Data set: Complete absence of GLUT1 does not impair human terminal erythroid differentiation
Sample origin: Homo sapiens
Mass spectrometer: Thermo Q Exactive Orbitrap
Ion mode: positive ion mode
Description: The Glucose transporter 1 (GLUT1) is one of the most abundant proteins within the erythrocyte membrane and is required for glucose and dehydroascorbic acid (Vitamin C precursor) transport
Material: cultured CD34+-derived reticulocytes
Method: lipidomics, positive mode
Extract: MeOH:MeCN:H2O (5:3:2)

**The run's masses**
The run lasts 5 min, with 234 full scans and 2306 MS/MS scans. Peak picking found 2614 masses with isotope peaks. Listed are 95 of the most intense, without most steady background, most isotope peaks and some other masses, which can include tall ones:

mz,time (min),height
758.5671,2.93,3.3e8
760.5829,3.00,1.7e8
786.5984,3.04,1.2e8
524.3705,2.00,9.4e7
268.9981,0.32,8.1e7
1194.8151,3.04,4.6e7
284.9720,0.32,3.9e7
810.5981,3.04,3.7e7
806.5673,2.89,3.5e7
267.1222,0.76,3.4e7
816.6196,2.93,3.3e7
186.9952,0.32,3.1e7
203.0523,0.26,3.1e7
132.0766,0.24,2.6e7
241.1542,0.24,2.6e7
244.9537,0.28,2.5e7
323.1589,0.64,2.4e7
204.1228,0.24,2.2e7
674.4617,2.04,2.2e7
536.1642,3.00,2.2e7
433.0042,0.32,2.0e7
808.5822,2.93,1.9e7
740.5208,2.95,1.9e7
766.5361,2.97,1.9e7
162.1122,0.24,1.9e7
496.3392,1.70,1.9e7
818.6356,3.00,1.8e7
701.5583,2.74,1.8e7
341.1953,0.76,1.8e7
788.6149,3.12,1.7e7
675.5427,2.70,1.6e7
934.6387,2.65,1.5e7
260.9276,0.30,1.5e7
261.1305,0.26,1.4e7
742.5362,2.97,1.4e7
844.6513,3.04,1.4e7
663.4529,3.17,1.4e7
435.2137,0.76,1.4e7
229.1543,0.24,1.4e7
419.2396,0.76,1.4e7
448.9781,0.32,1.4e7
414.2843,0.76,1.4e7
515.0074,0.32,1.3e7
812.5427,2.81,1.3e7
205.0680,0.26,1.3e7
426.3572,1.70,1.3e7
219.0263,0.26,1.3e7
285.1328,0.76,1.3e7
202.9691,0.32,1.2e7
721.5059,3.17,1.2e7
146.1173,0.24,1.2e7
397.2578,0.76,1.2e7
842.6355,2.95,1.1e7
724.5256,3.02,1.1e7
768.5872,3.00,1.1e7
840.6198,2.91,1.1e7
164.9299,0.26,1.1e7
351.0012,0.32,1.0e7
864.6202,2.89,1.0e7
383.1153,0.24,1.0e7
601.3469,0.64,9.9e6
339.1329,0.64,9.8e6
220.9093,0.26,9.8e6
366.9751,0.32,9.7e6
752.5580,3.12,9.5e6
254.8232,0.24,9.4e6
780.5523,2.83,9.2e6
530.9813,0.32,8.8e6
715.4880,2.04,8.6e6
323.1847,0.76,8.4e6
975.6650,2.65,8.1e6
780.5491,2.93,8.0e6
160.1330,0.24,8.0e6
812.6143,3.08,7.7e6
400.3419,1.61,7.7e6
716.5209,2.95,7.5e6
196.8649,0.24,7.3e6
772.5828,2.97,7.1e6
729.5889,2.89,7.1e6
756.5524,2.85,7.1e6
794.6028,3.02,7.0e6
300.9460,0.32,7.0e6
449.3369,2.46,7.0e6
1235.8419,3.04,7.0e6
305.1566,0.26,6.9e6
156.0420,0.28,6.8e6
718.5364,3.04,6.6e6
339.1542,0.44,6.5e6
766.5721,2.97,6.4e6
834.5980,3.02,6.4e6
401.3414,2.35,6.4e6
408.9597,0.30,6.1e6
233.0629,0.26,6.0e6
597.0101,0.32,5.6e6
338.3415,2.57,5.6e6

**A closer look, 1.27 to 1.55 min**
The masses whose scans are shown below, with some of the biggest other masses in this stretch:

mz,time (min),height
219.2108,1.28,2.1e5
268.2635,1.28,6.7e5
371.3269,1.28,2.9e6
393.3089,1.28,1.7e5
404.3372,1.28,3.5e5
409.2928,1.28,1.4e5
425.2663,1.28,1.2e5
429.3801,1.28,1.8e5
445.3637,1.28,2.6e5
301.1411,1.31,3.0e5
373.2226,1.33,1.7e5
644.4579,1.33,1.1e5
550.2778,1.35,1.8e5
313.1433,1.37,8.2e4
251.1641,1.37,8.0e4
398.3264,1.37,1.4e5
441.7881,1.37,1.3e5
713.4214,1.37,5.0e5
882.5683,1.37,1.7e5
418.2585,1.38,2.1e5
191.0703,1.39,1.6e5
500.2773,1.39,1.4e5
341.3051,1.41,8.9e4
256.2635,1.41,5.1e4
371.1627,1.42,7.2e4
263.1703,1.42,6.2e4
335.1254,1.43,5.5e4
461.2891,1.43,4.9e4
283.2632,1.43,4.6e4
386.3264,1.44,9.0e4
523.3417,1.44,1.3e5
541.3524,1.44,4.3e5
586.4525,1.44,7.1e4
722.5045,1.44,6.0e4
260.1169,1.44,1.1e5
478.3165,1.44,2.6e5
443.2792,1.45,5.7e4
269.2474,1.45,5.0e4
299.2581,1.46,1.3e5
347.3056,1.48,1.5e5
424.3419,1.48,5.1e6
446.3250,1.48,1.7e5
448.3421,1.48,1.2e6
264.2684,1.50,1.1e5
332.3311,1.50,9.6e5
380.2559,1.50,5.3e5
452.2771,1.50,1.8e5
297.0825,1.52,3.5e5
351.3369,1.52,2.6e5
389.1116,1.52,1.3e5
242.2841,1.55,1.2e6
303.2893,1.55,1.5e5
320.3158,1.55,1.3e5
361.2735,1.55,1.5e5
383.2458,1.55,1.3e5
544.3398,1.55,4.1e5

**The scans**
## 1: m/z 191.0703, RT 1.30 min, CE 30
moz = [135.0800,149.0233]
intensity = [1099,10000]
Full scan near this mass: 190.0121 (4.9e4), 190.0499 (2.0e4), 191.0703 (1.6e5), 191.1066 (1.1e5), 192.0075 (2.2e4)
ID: Ion formula C11H11O3+; adduct and structure open. Estimated probability 0.96.
Ranked candidates for C11H12O4 [M+H-H2O]+: 2-propoxycarbonylbenzoic acid, CCCOC(=O)c1ccccc1C(=O)O, p=12% | not listed, p=88%

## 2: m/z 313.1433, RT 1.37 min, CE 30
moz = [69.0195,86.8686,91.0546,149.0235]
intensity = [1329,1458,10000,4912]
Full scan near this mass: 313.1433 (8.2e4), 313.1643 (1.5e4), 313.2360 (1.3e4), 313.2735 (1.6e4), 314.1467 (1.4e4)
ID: [M+H]+ of C19H20O4: Benzyl butyl phthalate, CCCCOC(=O)c1ccccc1C(=O)OCc1ccccc1, or an isomer much like it. Estimated probability 0.95. Class: Benzene and substituted derivatives.

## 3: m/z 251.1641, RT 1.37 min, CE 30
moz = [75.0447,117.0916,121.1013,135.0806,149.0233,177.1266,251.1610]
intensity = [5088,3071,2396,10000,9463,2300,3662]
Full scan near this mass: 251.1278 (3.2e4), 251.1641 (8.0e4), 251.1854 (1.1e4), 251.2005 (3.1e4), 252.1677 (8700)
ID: Ion formula C15H23O3+; adduct and structure open. Estimated probability 0.99.

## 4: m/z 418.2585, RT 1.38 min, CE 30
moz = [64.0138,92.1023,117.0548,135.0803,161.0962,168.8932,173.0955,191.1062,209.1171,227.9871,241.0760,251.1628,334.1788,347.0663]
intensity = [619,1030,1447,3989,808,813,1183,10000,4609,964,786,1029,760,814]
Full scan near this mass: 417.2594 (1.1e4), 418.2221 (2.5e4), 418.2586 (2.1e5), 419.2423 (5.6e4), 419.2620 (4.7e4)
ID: Ion formula C24H36NO5+; adduct and structure open. This ion alone may not settle the call.

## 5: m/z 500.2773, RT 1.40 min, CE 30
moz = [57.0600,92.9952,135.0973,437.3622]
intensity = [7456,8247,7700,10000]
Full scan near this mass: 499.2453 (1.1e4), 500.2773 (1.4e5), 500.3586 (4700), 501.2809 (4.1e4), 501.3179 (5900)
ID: Ion formula probably C28H34N7O2+. A better scan would help confirm this. Some main peaks are unassigned, so the spectrum may be mixed.

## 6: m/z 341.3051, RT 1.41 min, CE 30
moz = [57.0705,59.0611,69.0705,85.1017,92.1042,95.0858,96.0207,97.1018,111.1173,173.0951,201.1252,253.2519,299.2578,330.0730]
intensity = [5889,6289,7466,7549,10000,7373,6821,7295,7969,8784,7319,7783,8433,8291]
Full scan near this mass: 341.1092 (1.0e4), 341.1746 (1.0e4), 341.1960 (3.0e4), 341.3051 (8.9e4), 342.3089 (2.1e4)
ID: Ion formula probably C21H41O3+.

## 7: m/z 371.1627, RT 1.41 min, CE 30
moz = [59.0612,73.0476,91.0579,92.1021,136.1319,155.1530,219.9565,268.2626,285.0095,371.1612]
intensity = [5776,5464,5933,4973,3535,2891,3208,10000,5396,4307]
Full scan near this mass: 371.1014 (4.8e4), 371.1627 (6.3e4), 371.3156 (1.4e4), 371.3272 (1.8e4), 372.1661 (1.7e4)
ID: Likely siloxane background ion. A better scan would help confirm this. Estimated probability 0.93. The spectrum may be mixed.

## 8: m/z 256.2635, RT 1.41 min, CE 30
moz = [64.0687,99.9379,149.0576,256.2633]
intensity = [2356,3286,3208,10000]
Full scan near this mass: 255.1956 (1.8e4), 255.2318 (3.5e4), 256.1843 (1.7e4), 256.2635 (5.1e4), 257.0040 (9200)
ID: Ion formula probably C16H34NO+. The spectrum may be mixed.

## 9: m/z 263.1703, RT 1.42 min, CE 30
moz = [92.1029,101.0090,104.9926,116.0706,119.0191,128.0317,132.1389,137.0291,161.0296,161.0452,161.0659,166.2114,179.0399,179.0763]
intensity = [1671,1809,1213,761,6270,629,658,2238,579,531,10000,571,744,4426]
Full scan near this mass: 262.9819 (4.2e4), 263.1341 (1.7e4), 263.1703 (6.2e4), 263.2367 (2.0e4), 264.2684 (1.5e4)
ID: No confident match or formula. The spectrum may be mixed.

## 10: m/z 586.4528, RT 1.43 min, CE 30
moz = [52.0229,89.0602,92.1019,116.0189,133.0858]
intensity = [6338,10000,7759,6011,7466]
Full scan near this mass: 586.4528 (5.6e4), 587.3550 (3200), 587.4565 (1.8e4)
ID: Ion formula C29H64NO10+; adduct and structure open. A better scan would help confirm this. Some main peaks are unassigned, so the spectrum may be mixed.

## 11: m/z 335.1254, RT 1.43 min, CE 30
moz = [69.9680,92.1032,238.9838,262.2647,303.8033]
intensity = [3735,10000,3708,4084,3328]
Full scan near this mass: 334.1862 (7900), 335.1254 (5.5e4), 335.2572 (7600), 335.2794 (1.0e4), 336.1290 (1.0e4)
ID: Ion formula C19H20NaO4+; adduct and structure open. This ion alone may not settle the call. Some main peaks are unassigned, so the spectrum may be mixed.

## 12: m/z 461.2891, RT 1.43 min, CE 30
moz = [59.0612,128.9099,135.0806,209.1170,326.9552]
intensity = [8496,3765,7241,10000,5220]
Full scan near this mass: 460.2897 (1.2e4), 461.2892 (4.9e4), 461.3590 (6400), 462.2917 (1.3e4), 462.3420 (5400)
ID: Ion formula C27H41O6+; adduct and structure open. This ion alone may not settle the call. Some main peaks are unassigned, so the spectrum may be mixed.

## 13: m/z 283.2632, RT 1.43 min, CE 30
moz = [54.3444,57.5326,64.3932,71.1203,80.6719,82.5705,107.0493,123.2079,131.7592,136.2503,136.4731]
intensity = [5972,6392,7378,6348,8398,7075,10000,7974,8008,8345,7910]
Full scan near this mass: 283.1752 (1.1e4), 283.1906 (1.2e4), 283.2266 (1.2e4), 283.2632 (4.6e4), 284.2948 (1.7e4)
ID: Ion formula C18H35O2+; adduct and structure open. Possibly formed in the source. Some main peaks are unassigned, so the spectrum may be mixed. The spectrum may be mixed.

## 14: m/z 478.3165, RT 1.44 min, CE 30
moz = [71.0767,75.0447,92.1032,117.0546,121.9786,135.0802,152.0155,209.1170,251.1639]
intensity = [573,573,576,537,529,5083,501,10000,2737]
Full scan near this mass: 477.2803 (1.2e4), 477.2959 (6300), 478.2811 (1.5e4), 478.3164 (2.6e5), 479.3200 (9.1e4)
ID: [M+NH4]+ of C27H40O6; best candidate, uncertain: CC(C)OCC(O)COc1ccc(C(C)(C)c2ccc(OCC(O)COC(C)C)cc2)cc1. Estimated probability 0.60.
Ranked candidates for C27H40O6 [M+NH4]+: CC(C)OCC(O)COc1ccc(C(C)(C)c2ccc(OCC(O)COC(C)C)cc2)cc1, p=60% | not listed, p=40%

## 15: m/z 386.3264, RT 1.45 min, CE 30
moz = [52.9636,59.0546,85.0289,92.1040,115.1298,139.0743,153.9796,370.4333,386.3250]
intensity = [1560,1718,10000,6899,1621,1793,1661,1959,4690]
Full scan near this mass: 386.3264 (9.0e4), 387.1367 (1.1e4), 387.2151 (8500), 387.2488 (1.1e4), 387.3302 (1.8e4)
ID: Ion formula probably C22H44NO4+.

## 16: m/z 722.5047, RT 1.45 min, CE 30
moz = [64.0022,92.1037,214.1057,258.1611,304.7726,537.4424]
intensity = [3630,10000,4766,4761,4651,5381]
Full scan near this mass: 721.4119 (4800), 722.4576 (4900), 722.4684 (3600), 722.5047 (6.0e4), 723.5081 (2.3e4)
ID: Ion formula C37H72NO12+; adduct and structure open. A better scan would help confirm this.

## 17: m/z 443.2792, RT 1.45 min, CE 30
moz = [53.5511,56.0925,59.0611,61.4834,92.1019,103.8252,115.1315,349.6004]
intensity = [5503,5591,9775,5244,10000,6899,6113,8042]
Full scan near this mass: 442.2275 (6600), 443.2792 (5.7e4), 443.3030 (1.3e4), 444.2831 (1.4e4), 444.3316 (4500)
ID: Ion formula probably C27H39O5+. This ion alone may not settle the call. Some main peaks are unassigned, so the spectrum may be mixed.

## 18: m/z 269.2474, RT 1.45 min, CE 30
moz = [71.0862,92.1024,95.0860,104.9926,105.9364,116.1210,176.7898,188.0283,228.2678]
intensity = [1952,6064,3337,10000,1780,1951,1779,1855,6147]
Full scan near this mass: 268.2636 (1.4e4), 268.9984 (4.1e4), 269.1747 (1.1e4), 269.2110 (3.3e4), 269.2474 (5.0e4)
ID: Not annotated. The spectrum may be mixed.

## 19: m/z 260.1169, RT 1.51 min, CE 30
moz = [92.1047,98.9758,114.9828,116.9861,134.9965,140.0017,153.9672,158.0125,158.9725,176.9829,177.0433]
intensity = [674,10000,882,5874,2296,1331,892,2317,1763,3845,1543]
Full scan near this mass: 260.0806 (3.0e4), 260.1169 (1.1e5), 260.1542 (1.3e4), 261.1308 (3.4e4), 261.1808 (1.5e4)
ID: Likely calcium adduct ion: CaC10H22NO4+. Estimated probability 0.93.

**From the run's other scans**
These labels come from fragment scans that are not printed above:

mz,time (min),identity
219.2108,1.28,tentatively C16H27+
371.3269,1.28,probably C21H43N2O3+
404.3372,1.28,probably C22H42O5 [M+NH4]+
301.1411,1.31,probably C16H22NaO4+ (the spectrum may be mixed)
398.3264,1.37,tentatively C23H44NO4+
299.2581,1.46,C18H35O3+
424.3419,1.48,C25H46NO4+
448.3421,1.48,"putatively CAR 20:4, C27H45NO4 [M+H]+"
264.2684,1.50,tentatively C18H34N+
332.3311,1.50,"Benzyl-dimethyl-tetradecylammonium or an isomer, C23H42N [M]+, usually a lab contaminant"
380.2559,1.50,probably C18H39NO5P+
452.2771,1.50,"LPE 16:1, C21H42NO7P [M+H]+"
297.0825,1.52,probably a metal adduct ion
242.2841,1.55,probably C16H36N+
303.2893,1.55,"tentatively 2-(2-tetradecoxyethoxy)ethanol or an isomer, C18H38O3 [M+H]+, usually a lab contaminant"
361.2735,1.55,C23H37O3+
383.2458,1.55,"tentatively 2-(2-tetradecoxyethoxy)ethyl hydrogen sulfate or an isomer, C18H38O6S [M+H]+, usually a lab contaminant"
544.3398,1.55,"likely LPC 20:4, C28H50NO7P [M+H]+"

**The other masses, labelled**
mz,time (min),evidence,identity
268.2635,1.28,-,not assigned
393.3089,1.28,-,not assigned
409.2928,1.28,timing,probably [M+Na]+ of the molecule that gives 404.3372 (C22H42O5)
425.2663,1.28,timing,probably [M+K]+ of the molecule that gives 404.3372 (C22H42O5)
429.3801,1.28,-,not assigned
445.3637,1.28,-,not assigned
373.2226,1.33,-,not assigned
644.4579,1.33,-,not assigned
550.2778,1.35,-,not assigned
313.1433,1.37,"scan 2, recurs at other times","Benzyl butyl phthalate or an isomer, C19H20O4 [M+H]+, usually a lab contaminant (perhaps background, or a peak's tail)"
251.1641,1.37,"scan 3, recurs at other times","C15H23O3+ (perhaps background, or a peak's tail)"
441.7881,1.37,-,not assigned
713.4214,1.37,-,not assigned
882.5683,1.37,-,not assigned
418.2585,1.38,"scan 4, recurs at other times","probably C24H36NO5+ (perhaps background, or a peak's tail)"
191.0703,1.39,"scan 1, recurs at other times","C11H11O3+ (perhaps background, or a peak's tail)"
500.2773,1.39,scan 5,tentatively C28H34N7O2+ (the spectrum may be mixed)
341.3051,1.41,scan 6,tentatively C21H41O3+
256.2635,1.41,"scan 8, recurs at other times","tentatively C16H34NO+ (the spectrum may be mixed) (perhaps background, or a peak's tail)"
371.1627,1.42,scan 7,probably a siloxane background ion
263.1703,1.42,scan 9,not assigned
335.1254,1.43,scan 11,probably C19H20NaO4+ (the spectrum may be mixed)
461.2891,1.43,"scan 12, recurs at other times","probably C27H41O6+ (the spectrum may be mixed) (perhaps background, or a peak's tail)"
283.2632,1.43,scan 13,probably C18H35O2+ (the spectrum may be mixed)
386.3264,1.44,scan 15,tentatively C22H44NO4+
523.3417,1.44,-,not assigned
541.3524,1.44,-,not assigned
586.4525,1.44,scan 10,probably C29H64NO10+ (the spectrum may be mixed)
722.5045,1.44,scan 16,probably C37H72NO12+
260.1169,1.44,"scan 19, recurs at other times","probably a calcium adduct ion (perhaps background, or a peak's tail)"
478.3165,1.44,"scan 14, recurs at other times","tentatively CC(C)OCC(O)COc1ccc(C(C)(C)c2ccc(OCC(O)COC(C)C)cc2)cc1, C27H40O6 [M+NH4]+, usually a lab contaminant (perhaps background, or a peak's tail)"
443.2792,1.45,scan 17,tentatively C27H39O5+ (the spectrum may be mixed)
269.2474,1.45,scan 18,not assigned
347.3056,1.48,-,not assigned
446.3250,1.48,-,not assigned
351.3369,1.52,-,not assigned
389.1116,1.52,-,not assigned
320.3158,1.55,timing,"probably [M+NH4]+ of the molecule that gives 303.2893 (tentatively 2-(2-tetradecoxyethoxy)ethanol or an isomer), usually a lab contaminant"

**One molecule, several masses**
- At 1.28 min, 3 masses probably come from one molecule, C22H42O5: 404.3372 [M+NH4]+, 409.2928 [M+Na]+ and 425.2663 [M+K]+.
- At 1.55 min, 2 masses probably come from one molecule, tentatively 2-(2-tetradecoxyethoxy)ethanol or an isomer (C18H38O3), usually a lab contaminant: 303.2893 [M+H]+ and 320.3158 [M+NH4]+.